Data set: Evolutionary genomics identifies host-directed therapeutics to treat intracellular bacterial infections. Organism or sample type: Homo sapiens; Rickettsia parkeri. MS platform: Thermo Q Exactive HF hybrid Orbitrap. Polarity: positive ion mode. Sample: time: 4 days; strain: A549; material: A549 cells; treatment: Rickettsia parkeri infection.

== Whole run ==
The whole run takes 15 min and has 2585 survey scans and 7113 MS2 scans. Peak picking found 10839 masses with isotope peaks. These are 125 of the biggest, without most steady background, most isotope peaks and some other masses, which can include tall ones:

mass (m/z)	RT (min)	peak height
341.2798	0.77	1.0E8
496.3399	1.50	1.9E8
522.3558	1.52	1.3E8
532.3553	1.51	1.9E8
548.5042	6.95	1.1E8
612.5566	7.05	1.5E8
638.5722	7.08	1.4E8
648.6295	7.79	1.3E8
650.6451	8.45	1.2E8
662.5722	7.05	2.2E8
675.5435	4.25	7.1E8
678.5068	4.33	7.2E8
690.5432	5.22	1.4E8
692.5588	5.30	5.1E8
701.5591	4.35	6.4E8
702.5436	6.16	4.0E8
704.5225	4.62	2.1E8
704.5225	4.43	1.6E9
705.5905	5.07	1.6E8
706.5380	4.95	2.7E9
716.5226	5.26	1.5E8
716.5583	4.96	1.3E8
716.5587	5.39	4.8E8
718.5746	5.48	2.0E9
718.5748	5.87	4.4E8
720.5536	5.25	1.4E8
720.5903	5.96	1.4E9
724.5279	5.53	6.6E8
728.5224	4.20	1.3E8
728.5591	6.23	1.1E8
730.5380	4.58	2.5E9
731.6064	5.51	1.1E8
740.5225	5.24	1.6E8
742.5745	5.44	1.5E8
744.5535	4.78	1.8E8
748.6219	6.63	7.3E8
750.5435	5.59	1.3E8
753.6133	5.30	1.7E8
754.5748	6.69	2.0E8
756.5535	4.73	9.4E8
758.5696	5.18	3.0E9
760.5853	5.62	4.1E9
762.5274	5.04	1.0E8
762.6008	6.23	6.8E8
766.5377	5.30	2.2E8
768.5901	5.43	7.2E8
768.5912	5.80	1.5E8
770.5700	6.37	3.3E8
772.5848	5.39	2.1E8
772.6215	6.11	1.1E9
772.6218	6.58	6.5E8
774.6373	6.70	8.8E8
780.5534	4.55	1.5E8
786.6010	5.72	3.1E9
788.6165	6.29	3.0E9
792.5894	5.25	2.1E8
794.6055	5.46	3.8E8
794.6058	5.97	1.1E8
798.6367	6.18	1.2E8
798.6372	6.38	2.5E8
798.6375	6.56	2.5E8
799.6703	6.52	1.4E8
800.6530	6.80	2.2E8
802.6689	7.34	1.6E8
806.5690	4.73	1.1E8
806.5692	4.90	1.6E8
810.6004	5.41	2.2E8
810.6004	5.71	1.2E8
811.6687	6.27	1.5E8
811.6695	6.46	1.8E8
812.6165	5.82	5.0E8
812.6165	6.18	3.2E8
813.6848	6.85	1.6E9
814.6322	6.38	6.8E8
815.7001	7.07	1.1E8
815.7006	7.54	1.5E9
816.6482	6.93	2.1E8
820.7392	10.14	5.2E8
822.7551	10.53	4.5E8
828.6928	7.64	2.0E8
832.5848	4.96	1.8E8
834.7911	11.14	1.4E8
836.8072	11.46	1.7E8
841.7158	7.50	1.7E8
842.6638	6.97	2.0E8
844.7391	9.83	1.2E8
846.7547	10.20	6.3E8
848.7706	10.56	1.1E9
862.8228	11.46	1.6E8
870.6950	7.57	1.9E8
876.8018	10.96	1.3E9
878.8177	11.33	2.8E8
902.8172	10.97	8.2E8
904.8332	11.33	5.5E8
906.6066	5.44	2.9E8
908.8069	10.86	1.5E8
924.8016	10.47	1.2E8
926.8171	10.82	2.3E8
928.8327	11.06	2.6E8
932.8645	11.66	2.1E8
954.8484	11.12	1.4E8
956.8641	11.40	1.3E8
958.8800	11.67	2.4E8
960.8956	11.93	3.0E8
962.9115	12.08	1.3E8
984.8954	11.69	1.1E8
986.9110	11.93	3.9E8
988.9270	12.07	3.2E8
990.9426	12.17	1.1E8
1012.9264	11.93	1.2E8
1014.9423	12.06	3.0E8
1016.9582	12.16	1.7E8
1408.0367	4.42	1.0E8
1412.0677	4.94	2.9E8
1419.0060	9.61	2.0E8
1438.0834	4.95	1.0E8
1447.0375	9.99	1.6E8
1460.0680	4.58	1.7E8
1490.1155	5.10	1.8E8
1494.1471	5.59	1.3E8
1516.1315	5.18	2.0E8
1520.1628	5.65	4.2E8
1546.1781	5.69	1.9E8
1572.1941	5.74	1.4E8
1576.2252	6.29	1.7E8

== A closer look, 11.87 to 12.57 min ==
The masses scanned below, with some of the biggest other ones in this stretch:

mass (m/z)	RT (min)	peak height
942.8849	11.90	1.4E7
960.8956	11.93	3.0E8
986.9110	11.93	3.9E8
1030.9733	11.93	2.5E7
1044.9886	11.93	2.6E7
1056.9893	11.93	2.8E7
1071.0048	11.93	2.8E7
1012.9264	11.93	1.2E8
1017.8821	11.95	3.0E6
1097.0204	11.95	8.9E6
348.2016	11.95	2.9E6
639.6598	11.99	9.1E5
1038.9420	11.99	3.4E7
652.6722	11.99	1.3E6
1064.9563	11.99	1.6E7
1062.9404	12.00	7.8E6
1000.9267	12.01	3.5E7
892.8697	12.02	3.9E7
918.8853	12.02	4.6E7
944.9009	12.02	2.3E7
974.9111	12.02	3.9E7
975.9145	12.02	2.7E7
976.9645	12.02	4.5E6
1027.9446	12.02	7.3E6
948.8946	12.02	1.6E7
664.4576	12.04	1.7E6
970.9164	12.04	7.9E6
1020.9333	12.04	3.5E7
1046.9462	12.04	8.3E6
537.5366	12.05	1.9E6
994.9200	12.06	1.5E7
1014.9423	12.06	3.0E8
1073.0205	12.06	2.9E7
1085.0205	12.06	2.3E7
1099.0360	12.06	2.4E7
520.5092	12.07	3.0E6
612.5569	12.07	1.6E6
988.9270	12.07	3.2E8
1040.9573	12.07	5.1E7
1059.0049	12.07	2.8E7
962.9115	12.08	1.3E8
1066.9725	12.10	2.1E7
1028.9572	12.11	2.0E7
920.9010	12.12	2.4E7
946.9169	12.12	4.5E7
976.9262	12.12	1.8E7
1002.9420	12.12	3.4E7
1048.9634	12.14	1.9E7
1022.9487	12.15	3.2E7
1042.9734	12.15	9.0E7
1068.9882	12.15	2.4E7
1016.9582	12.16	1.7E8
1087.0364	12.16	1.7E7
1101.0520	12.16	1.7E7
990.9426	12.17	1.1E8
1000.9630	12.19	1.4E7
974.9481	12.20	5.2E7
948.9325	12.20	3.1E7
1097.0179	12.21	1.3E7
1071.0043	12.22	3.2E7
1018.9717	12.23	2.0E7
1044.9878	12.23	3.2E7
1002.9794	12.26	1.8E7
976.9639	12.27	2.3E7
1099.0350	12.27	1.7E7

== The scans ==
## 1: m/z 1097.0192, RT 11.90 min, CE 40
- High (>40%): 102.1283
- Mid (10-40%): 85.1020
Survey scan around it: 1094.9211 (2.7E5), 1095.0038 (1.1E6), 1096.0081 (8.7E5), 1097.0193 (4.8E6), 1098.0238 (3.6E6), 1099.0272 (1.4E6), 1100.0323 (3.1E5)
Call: Tentative composition C71H134NO6+.
Fragment ions: 85.1020 C6H13+

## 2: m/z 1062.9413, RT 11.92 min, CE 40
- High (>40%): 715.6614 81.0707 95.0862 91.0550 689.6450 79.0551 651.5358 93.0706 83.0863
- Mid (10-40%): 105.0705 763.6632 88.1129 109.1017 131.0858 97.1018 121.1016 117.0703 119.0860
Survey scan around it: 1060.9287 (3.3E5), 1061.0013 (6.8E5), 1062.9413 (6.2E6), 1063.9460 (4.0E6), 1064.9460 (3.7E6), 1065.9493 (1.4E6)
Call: The ion is C69H124NO6+. Class: Glycerolipids.
Fragment ions: 79.0551 C6H7+; 81.0707 C6H9+; 83.0863 C6H11+; 91.0550 C7H7+; 93.0706 C7H9+; 95.0862 C7H11+; 97.1018 C7H13+; 105.0705 C8H9+; 109.1017 C8H13+; 117.0703 C9H9+; 119.0860 C9H11+; 121.1016 C9H13+; 131.0858 C10H11+; 763.6632 C51H87O4+

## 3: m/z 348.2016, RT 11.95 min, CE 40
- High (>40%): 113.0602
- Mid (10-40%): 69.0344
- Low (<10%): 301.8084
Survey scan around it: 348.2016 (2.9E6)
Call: Tentatively Tetraethylene glycol dimethacrylate, C=C(C)C(=O)OCCOCCOCCOCCOC(=O)C(=C)C or a related isomer (C16H26O7, [M+NH4]+). Class: Carboxylic acids and derivatives.
Fragment ions: 69.0344 C4H5O+; 113.0602 C6H9O2+
Structure candidates for C16H26O7 [M+NH4]+, most likely first: Tetraethylene glycol dimethacrylate, C=C(C)C(=O)OCCOCCOCCOCCOC(=O)C(=C)C, p=0.40; none of these, p=0.60

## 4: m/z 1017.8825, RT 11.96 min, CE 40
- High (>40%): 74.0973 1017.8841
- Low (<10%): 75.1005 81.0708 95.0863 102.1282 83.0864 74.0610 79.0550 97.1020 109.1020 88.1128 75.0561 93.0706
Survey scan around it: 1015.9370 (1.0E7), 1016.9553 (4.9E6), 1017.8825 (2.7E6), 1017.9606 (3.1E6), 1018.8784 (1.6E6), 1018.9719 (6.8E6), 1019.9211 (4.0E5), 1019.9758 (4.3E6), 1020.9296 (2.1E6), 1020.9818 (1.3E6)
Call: Low-mass fragments fit 95.0863 C7H11+, 81.0708 C6H9+, 74.0973 C4H12N+. No confident formula. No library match. The spectrum may be mixed.

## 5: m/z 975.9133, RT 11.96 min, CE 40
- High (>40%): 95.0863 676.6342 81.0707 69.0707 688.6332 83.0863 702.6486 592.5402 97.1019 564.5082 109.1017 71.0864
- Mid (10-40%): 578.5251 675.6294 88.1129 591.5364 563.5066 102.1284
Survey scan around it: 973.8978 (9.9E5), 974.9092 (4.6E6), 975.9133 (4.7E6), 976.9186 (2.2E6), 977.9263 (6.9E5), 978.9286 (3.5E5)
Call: The ion is C62H120NO6+. Class: Glycerolipids. The selected precursor is its M+1 isotope peak.

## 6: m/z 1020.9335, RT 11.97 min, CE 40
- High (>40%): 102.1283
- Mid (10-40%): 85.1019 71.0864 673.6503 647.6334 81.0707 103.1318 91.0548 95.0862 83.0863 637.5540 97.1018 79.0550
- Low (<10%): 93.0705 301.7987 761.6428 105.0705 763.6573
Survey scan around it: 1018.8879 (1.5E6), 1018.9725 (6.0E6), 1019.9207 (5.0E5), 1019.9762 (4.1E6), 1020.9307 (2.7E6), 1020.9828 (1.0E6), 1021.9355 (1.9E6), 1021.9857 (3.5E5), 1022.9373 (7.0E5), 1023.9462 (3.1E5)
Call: Tentative composition C67H122NO5+. Another ion of the same compound would help confirm this.
Fragment ions: 71.0864 C5H11+; 79.0550 C6H7+; 81.0707 C6H9+; 83.0863 C6H11+; 85.1019 C6H13+; 91.0548 C7H7+; 93.0705 C7H9+; 95.0862 C7H11+; 97.1018 C7H13+; 102.1283 C6H16N+; 105.0705 C8H9+

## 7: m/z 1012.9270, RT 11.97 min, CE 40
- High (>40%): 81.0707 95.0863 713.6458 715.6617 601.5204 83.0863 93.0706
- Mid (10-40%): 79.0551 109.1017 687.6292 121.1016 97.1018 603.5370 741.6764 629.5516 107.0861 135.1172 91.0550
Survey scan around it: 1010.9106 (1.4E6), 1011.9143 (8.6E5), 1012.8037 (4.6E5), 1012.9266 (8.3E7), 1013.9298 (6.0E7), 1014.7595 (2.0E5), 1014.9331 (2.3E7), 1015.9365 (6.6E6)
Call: Lipid: TG 62:4 (C65H118O6, [M+NH4]+).
Fragment ions: 79.0551 C6H7+; 81.0707 C6H9+; 83.0863 C6H11+; 91.0550 C7H7+; 93.0706 C7H9+; 95.0863 C7H11+; 97.1018 C7H13+; 107.0861 C8H11+; 109.1017 C8H13+; 121.1016 C9H13+; 135.1172 C10H15+; 603.5370 C39H71O4+

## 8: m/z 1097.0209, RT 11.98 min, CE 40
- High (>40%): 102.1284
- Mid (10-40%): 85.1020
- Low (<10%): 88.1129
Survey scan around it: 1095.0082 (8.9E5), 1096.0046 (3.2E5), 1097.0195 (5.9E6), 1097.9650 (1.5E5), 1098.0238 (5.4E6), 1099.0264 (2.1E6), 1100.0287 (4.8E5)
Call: Tentative composition C71H134NO6+.
Fragment ions: 85.1020 C6H13+

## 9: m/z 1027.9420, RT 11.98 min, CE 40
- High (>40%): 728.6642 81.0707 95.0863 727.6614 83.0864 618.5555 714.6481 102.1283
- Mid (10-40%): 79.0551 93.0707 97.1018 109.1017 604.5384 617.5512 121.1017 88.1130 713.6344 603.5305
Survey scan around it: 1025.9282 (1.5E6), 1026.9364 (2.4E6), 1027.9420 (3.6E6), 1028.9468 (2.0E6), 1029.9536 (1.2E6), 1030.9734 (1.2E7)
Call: Tentative composition C65H123N2O6+. Another ion of the same compound would help confirm this.
Fragment ions: 79.0551 C6H7+; 81.0707 C6H9+; 83.0864 C6H11+; 88.1130 C5H14N+; 93.0707 C7H9+; 95.0863 C7H11+; 97.1018 C7H13+; 102.1283 C6H16N+; 109.1017 C8H13+; 121.1017 C9H13+; 617.5512 C35H73N2O6+; 713.6344 C46H83NO4+•; 727.6614 C43H87N2O6+

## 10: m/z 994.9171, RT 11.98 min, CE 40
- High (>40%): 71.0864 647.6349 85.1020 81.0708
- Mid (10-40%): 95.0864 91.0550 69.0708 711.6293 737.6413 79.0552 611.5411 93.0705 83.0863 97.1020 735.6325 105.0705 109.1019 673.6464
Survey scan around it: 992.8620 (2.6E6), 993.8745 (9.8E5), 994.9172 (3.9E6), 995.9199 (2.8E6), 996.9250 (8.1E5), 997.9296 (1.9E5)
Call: Tentative composition C65H120NO5+.
Fragment ions: 69.0708 C5H9+; 71.0864 C5H11+; 79.0552 C6H7+; 81.0708 C6H9+; 83.0863 C6H11+; 85.1020 C6H13+; 91.0550 C7H7+; 93.0705 C7H9+; 95.0864 C7H11+; 97.1020 C7H13+; 105.0705 C8H9+; 109.1019 C8H13+

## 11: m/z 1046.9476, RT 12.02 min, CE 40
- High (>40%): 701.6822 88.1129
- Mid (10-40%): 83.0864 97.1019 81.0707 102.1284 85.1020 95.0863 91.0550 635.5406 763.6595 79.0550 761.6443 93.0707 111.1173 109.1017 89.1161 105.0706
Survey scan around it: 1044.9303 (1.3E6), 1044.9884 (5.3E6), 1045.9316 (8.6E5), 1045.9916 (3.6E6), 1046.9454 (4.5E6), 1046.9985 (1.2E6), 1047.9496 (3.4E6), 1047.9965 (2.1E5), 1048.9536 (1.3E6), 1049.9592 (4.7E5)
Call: Tentative composition C69H124NO5+.
Fragment ions: 79.0550 C6H7+; 81.0707 C6H9+; 83.0864 C6H11+; 85.1020 C6H13+; 91.0550 C7H7+; 93.0707 C7H9+; 95.0863 C7H11+; 97.1019 C7H13+; 105.0706 C8H9+; 109.1017 C8H13+; 111.1173 C8H15+

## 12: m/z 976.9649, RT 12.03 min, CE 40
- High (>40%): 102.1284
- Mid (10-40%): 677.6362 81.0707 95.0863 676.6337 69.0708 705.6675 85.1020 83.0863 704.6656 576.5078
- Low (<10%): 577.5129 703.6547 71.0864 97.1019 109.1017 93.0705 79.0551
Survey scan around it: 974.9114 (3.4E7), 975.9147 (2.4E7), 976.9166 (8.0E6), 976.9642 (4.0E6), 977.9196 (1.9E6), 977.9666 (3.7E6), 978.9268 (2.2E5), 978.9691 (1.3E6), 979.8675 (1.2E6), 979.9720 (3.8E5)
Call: Tentative composition C63H126NO5+. This spectrum alone may not be enough to confirm it. The spectrum may be mixed.
Fragment ions: 69.0708 C5H9+; 71.0864 C5H11+; 79.0551 C6H7+; 81.0707 C6H9+; 83.0863 C6H11+; 85.1020 C6H13+; 93.0705 C7H9+; 95.0863 C7H11+; 97.1019 C7H13+; 109.1017 C8H13+

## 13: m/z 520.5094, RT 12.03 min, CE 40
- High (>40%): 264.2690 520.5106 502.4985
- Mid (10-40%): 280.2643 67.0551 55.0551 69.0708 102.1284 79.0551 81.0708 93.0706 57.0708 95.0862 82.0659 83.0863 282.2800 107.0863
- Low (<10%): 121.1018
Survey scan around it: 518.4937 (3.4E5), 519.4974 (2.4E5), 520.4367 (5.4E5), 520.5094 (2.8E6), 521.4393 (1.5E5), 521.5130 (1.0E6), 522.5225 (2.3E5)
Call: The ion is C34H66NO2+.
Fragment ions: 55.0551 C4H7+; 57.0708 C4H9+; 67.0551 C5H7+; 69.0708 C5H9+; 79.0551 C6H7+; 81.0708 C6H9+; 82.0659 C5H8N+; 83.0863 C6H11+; 93.0706 C7H9+; 95.0862 C7H11+; 102.1284 C6H16N+; 107.0863 C8H11+; 121.1018 C9H13+; 280.2643 C18H34NO+; 282.2800 C18H36NO+; 520.5106 C34H66NO2+ precursor

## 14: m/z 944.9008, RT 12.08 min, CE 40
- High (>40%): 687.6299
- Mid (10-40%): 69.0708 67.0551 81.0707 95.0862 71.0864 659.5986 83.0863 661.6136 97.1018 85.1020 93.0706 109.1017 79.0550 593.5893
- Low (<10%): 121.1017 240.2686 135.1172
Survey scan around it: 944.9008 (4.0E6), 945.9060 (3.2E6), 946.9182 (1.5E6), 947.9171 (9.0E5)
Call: Tentative composition C61H118NO5+.
Fragment ions: 67.0551 C5H7+; 69.0708 C5H9+; 71.0864 C5H11+; 79.0550 C6H7+; 81.0707 C6H9+; 83.0863 C6H11+; 85.1020 C6H13+; 93.0706 C7H9+; 95.0862 C7H11+; 97.1018 C7H13+; 109.1017 C8H13+; 121.1017 C9H13+; 135.1172 C10H15+; 593.5893 C39H77O3+

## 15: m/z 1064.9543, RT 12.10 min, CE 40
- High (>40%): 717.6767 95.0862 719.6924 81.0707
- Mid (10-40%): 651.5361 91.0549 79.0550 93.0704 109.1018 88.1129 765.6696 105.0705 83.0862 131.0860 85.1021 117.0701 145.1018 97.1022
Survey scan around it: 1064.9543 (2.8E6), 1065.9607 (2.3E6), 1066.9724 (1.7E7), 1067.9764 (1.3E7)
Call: Tentative composition C69H126NO6+. This scan alone may not settle the call.
Fragment ions: 79.0550 C6H7+; 81.0707 C6H9+; 83.0862 C6H11+; 85.1021 C6H13+; 91.0549 C7H7+; 93.0704 C7H9+; 95.0862 C7H11+; 97.1022 C7H13+; 105.0705 C8H9+; 109.1018 C8H13+; 117.0701 C9H9+; 131.0860 C10H11+; 145.1018 C11H13+; 765.6696 C50H87NO4+•

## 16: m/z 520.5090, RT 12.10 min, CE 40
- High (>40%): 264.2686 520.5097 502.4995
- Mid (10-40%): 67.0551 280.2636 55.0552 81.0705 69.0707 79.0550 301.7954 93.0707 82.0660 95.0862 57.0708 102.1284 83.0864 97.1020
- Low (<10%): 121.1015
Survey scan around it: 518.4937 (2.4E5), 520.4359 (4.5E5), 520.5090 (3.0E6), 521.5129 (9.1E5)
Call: The ion is C34H66NO2+.
Fragment ions: 55.0552 C4H7+; 57.0708 C4H9+; 67.0551 C5H7+; 69.0707 C5H9+; 79.0550 C6H7+; 81.0705 C6H9+; 82.0660 C5H8N+; 83.0864 C6H11+; 93.0707 C7H9+; 95.0862 C7H11+; 97.1020 C7H13+; 102.1284 C6H16N+; 121.1015 C9H13+; 520.5097 C34H66NO2+ precursor

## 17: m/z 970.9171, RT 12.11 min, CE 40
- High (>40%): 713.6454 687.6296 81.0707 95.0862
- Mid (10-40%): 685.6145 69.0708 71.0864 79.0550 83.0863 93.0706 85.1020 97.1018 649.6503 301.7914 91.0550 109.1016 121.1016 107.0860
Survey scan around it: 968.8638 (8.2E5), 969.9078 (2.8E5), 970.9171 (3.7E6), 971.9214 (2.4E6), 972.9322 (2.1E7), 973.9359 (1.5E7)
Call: The ion is C63H120NO5+. Another ion of the same compound would help confirm this.
Fragment ions: 69.0708 C5H9+; 71.0864 C5H11+; 79.0550 C6H7+; 81.0707 C6H9+; 83.0863 C6H11+; 85.1020 C6H13+; 91.0550 C7H7+; 93.0706 C7H9+; 95.0862 C7H11+; 97.1018 C7H13+; 107.0860 C8H11+; 109.1016 C8H13+; 121.1016 C9H13+

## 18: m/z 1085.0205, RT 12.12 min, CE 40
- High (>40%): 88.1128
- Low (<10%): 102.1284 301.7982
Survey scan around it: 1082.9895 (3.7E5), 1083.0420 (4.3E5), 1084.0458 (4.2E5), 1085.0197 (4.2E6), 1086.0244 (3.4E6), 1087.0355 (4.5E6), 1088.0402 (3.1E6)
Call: Tentative composition C70H134NO6+.

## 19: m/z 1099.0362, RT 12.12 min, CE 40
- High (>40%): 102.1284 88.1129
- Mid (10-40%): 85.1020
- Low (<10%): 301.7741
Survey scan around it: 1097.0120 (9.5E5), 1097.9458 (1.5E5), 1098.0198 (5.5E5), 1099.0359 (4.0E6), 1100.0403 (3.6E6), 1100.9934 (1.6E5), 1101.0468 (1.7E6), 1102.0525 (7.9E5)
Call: Tentative composition C71H136NO6+. This scan alone may not settle the call.
Fragment ions: 85.1020 C6H13+

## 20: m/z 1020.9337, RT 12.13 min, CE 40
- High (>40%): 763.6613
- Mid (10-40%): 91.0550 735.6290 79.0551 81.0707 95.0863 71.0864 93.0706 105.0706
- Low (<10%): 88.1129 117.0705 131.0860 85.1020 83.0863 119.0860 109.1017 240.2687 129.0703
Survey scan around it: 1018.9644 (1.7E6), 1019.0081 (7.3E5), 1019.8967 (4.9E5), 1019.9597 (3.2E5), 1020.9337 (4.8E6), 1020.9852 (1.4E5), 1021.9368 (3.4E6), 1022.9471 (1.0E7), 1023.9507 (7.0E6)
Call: Tentative composition C67H122NO5+. Another ion of the same compound would help confirm this.

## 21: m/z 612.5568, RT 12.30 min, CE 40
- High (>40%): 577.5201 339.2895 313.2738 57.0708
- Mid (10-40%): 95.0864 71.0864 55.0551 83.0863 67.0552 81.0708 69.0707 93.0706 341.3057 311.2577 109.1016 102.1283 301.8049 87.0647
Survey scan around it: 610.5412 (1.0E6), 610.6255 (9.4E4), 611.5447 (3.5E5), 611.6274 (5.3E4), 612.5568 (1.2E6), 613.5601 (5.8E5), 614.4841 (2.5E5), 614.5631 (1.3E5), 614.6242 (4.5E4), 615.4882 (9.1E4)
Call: The ion is C37H74NO5+.

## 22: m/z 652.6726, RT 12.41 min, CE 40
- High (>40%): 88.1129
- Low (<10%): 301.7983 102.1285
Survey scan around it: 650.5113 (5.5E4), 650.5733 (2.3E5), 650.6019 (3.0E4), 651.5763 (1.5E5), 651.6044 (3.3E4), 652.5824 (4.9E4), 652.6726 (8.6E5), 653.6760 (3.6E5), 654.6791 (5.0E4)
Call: Low-mass fragments fit 88.1129 C5H14N+. Candidate ion formulas, none certain: C41H86N3O2+, score 0.31. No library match.

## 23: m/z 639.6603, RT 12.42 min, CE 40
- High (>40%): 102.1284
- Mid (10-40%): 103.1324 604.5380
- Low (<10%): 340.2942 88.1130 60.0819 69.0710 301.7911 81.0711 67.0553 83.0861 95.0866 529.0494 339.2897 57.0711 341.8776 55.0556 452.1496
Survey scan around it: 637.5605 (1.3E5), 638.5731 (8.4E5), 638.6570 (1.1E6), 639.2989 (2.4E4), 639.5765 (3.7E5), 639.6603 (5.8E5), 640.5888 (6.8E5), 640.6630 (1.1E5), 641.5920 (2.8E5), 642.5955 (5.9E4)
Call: Low-mass fragments fit 102.1284 C6H16N+, 88.1130 C5H14N+. No confident formula. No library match.

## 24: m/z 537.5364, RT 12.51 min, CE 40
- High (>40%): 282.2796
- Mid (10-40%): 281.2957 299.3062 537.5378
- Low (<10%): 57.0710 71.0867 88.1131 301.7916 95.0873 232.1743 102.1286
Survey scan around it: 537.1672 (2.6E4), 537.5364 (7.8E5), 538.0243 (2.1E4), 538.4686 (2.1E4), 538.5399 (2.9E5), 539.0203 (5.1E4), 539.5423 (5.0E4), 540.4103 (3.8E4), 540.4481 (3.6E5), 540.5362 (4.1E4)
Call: The ion is C34H69N2O2+.

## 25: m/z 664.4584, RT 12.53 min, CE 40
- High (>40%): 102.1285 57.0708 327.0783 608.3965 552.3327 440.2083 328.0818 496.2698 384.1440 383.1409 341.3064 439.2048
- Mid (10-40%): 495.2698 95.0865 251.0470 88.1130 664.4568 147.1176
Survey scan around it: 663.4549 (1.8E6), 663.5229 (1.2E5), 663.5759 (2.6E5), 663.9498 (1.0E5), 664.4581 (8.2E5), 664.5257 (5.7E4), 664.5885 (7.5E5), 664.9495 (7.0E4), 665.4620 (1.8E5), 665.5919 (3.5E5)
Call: The ion is C42H64O4P+. The selected precursor is its M+1 isotope peak. The spectrum may be mixed.

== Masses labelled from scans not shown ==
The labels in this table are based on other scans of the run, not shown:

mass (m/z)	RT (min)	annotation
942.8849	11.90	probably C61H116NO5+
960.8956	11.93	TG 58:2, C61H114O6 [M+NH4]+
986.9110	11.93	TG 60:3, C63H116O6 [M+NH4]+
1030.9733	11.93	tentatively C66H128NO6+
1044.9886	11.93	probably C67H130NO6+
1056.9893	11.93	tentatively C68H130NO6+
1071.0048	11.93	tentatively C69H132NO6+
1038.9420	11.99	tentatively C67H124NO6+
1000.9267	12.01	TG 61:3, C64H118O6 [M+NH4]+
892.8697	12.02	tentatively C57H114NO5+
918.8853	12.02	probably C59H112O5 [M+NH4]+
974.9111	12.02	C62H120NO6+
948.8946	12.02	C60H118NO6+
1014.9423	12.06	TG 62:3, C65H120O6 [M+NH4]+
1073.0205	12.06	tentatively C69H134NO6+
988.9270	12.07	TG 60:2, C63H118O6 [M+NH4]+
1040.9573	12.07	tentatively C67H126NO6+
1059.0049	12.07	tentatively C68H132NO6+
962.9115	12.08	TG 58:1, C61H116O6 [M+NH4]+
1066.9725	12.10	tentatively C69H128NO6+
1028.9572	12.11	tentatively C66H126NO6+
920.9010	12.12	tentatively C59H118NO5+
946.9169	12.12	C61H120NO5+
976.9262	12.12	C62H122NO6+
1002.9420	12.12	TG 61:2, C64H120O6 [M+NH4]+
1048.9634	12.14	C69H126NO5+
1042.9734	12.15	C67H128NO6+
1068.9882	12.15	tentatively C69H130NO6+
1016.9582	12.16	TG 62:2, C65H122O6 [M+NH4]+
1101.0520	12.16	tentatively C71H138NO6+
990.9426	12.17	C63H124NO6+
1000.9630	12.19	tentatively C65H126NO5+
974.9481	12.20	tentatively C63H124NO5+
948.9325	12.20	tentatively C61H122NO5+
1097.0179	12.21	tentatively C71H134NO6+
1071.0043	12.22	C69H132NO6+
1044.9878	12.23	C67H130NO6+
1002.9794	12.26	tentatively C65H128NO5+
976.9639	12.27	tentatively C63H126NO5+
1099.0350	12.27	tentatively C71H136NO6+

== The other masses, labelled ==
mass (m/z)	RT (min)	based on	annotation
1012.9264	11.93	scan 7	TG 62:4, C65H118O6 [M+NH4]+
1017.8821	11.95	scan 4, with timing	probably [M+Na]+ of the molecule that gives 1012.9264 (TG 62:4)
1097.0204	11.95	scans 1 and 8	tentatively C71H134NO6+
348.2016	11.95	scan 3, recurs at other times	tentatively Tetraethylene glycol dimethacrylate or an isomer, C16H26O7 [M+NH4]+, usually a lab contaminant (perhaps background, or a peak's tail)
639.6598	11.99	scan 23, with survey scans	probably an isotope peak of 638.6563
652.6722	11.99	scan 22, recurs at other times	unlabelled (perhaps background, or a peak's tail)
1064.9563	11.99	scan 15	tentatively C69H126NO6+
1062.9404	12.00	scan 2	C69H124NO6+
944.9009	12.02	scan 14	tentatively C61H118NO5+
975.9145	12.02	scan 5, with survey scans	probably an isotope peak of 974.9111
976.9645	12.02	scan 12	tentatively C63H126NO5+ (the spectrum may be mixed)
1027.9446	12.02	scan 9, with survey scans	probably an isotope peak of 1026.9418, and not the ion that its scan alone suggests
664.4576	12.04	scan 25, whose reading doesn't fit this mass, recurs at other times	unlabelled (perhaps background, or a peak's tail)
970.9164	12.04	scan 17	probably C63H120NO5+
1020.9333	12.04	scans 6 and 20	tentatively C67H122NO5+
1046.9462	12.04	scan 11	tentatively C69H124NO5+
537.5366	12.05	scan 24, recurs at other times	probably C34H69N2O2+ (perhaps background, or a peak's tail)
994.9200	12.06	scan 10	tentatively C65H120NO5+
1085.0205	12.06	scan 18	tentatively C70H134NO6+
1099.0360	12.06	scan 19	tentatively C71H136NO6+
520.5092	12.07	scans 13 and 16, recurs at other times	C34H66NO2+ (perhaps background, or a peak's tail)
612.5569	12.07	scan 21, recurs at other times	probably C37H74NO5+ (perhaps background, or a peak's tail)
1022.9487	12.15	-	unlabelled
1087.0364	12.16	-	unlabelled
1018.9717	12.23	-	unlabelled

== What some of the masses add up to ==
- At 11.93 min, 2 masses probably come from one molecule, TG 62:4 (C65H118O6): 1012.9264 [M+NH4]+ and 1017.8821 [M+Na]+.